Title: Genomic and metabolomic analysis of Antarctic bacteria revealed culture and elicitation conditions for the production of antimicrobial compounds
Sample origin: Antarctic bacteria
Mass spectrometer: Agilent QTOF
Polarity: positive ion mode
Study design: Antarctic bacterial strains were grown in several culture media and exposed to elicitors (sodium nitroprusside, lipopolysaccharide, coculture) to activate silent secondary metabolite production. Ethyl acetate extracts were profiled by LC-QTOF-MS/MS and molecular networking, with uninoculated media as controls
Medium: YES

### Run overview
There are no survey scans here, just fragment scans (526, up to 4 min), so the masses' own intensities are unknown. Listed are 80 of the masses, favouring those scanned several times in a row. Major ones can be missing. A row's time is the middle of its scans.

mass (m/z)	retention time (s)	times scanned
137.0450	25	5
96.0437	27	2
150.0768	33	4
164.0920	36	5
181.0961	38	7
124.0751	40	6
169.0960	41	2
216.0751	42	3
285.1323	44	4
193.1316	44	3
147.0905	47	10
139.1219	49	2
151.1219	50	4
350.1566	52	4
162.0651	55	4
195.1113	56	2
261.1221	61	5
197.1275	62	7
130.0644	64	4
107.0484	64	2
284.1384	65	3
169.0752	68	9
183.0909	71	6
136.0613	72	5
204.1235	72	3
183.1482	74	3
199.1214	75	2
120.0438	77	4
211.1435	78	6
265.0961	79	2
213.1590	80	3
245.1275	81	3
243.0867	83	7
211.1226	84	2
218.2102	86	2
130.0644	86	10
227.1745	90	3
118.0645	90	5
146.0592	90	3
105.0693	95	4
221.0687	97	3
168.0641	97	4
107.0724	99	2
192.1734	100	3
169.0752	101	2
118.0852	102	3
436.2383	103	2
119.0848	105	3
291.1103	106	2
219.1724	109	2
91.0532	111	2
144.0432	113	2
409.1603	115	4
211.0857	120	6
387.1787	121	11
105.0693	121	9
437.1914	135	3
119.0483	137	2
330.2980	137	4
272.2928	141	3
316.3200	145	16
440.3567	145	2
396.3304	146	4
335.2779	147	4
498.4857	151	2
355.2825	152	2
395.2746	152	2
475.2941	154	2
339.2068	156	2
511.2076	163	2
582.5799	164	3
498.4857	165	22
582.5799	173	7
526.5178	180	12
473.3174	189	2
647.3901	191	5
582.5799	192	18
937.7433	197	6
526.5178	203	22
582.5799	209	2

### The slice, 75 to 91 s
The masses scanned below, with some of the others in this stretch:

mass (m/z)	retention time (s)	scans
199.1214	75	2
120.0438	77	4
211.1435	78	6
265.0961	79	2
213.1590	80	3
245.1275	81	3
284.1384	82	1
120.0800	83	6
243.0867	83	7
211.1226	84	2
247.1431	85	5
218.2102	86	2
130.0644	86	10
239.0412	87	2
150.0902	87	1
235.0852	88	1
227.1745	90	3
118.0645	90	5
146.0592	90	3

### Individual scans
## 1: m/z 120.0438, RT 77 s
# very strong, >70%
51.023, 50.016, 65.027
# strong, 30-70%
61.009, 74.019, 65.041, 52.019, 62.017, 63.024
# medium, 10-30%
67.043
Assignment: Likely formula C7H5NO ([M+H]+, ion C7H6NO+).
Peaks: 51.023 C4H3+ (loss of C3H3NO); 52.019 C3H2N+ (loss of C4H4O); 63.024 C5H3+ (loss of C2H3NO)
Ranked candidates for C7H5NO [M+H]+: Benzoxazole, c1ccc2ocnc2c1 (0.19); 3-(furan-2-yl)prop-2-enenitrile, N#CC=Cc1ccco1 (0.05); Anthranil, c1ccc2nocc2c1 (0.05); Phenyl isocyanate, O=C=Nc1ccccc1 (0.04); none of these (0.67)

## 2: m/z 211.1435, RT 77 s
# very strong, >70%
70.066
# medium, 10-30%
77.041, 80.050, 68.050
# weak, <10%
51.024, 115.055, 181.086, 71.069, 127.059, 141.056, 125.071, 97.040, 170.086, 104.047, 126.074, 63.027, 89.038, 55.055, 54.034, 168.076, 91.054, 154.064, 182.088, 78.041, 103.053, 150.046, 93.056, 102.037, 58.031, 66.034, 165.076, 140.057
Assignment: Likely formula C11H18N2O2 ([M+H]+, ion C11H19N2O2+). Class: Carboxylic acids and derivatives.
Peaks: 51.024 C4H3+; 55.055 C4H7+; 68.050 C4H6N+; 70.066 C4H8N+; 80.050 C5H6N+; 89.038 C7H5+; 97.040 C4H5N2O+; 115.055 C9H7+; 125.071 C6H9N2O+ (loss of C5H10O)
Ranked candidates for C11H18N2O2 [M+H]+: Cyclo(proline-leucine), CC(C)CC1NC(=O)C2CCCN2C1=O (0.49); none of these (0.51)

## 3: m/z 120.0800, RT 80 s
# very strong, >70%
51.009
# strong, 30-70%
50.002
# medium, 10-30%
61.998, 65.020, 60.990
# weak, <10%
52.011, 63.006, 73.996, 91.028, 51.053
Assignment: The ion is C8H10N+.
Peaks: 50.002 C3N+ (loss of C5H10)

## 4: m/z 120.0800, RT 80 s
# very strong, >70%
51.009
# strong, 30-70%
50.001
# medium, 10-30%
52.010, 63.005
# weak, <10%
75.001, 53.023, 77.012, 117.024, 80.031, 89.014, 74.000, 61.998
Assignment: The ion is C8H10N+.
Peaks: 50.001 C3N+ (loss of C5H10)

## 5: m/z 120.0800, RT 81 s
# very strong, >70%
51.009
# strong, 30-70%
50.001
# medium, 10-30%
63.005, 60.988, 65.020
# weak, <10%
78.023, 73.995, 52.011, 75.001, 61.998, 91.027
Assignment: The ion is C8H10N+.
Peaks: 50.001 C3N+ (loss of C5H10)

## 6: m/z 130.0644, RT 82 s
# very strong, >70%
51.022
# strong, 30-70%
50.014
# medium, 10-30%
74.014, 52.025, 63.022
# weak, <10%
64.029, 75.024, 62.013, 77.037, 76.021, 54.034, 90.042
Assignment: Level 2: Quinoline | C9H7N | [M+H]+ | c1ccc2ccccc2n1. Belongs to Organoheterocyclic compounds / Quinolines and derivatives.
Peaks: 51.022 C4H3+ (loss of C5H5N); 63.022 C5H3+ (loss of C4H5N); 77.037 C6H5+ phenyl

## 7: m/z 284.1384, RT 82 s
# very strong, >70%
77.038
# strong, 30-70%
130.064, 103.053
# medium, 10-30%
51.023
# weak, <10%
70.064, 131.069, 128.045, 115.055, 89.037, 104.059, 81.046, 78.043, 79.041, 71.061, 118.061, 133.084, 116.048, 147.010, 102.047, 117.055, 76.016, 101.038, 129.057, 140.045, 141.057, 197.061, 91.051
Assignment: Level 3: C16H17N3O2 | [M+H]+ | cyclo(L-Trp-L-Pro) or isomer | O=C1NC(Cc2c[nH]c3ccccc23)C(=O)N2CCCC12. Class: Organic acids and derivatives > Carboxylic acids and derivatives.
Peaks: 51.023 C4H3+; 70.064 C4H8N+; 77.038 C6H5+; 89.037 C7H5+; 91.051 C2H7N2O2+; 103.053 C8H7+; 115.055 C9H7+; 128.045 C4H6N3O2+; 130.064 C9H8N+

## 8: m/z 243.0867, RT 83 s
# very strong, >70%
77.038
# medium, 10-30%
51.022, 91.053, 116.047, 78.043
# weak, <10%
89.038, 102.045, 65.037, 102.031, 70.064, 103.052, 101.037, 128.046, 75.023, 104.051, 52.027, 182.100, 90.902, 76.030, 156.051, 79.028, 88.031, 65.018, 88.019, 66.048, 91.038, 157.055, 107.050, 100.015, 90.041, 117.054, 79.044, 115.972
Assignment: Formula C12H10N4O2, ion [M+H]+. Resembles lumichrome (Cc1cc2nc3[nH]c(=O)[nH]c(=O)c3nc2cc1C) but not peak for peak; possibly an isomer.
Peaks: 51.022 C4H3+; 65.037 C5H5+; 77.038 C6H5+; 89.038 C7H5+; 91.053 C7H7+; 101.037 C8H5+; 103.052 C8H7+; 128.046 C4H6N3O2+

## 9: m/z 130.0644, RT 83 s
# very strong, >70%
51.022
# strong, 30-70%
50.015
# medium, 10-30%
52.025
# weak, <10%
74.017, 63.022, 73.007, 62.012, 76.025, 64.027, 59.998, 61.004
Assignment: C9H7N, seen as [M+H]+. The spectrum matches Quinoline, c1ccc2ncccc2c1 (MSI level 2).
Peaks: 51.022 C4H3+ (loss of C5H5N); 63.022 C5H3+ (loss of C4H5N)

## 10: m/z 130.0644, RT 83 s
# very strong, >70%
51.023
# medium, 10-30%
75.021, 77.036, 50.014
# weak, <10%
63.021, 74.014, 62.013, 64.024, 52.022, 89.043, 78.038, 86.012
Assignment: Neutral formula C9H7N ([M+H]+); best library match Quinoline, SMILES c1ccc2ncccc2c1. Class: Organoheterocyclic compounds > Quinolines and derivatives.
Peaks: 51.023 C4H3+ (loss of C5H5N)

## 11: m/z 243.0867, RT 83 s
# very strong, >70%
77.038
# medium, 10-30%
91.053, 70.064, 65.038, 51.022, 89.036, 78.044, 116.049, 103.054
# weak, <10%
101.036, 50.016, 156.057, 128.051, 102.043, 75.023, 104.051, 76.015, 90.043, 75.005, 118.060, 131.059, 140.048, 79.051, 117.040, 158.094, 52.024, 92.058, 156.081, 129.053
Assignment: Formula C12H10N4O2, ion [M+H]+. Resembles lumichrome (Cc1cc2nc3[nH]c(=O)[nH]c(=O)c3nc2cc1C) but not peak for peak; possibly an isomer.
Peaks: 51.022 C4H3+; 65.038 C5H5+; 77.038 C6H5+; 91.053 C7H7+; 103.054 C8H7+; 116.049 C8H6N+

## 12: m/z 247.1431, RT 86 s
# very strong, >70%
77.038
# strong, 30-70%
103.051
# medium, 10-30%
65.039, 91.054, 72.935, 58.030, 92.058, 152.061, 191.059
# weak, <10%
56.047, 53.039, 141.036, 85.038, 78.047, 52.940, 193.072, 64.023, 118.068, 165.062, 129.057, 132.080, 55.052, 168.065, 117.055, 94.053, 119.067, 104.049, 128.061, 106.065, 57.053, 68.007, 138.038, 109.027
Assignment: Best ion formula, uncertain: C14H19N2O2+.
Peaks: 53.039 C4H5+; 55.052 C4H7+; 58.030 C2H4NO+; 65.039 C5H5+; 77.038 C6H5+; 85.038 C3H5N2O+; 91.054 C7H7+; 103.051 C3H7N2O2+; 132.080 C9H10N+

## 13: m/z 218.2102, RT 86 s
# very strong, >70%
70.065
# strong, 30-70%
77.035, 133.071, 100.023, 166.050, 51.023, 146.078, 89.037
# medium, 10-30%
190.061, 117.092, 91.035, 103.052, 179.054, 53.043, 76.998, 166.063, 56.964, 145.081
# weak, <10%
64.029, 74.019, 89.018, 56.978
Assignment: Best ion formula, uncertain: C12H28NO2+. A better scan would help confirm this. Some main peaks are unassigned, so the spectrum may be mixed.

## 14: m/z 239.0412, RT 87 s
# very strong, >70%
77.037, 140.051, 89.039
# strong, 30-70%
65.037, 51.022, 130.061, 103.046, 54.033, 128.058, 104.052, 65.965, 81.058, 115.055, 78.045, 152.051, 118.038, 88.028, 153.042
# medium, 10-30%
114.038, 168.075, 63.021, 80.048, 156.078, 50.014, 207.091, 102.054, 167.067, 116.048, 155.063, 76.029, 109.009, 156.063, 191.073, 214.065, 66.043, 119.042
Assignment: Mass differences fit C3H2O3 to 153.042. Low-mass fragments fit 102.054 C4H8NO2+, 54.033 C3H4N+.

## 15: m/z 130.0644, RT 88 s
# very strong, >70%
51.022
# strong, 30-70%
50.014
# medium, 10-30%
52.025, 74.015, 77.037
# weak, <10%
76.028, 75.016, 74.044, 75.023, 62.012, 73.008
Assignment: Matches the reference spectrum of Quinoline. Formula C9H7N, ion [M+H]+, structure c1ccc2ncccc2c1. Compound class: Organoheterocyclic compounds > Quinolines and derivatives.
Peaks: 51.022 C4H3+ (loss of C5H5N); 77.037 C6H5+ phenyl

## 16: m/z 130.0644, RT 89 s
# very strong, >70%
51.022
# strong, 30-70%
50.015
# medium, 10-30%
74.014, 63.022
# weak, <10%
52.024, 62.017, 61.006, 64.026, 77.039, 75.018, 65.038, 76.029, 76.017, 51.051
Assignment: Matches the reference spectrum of Quinoline. Formula C9H7N, ion [M+H]+, structure c1ccc2ncccc2c1.
Peaks: 51.022 C4H3+ (loss of C5H5N); 63.022 C5H3+ (loss of C4H5N); 77.039 C6H5+ phenyl

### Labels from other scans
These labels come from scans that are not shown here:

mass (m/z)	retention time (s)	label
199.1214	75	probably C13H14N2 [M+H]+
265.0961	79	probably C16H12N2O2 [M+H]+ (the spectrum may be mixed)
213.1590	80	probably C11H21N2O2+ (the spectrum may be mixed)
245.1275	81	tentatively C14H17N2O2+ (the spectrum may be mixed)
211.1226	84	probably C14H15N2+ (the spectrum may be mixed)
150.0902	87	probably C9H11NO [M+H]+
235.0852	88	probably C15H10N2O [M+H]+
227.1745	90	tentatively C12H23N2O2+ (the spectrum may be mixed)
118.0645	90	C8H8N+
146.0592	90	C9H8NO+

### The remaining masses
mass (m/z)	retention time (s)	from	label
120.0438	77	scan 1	probably C7H5NO [M+H]+
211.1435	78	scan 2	probably C11H18N2O2 [M+H]+
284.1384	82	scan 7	tentatively cyclo(L-Trp-L-Pro) or an isomer, C16H17N3O2 [M+H]+
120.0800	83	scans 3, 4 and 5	C8H10N+
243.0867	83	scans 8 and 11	tentatively lumichrome or an isomer, C12H10N4O2 [M+H]+
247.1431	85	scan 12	tentatively C14H19N2O2+
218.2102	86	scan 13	tentatively C12H28NO2+ (the spectrum may be mixed)
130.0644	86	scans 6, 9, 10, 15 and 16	putatively Quinoline, C9H7N [M+H]+
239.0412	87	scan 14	unknown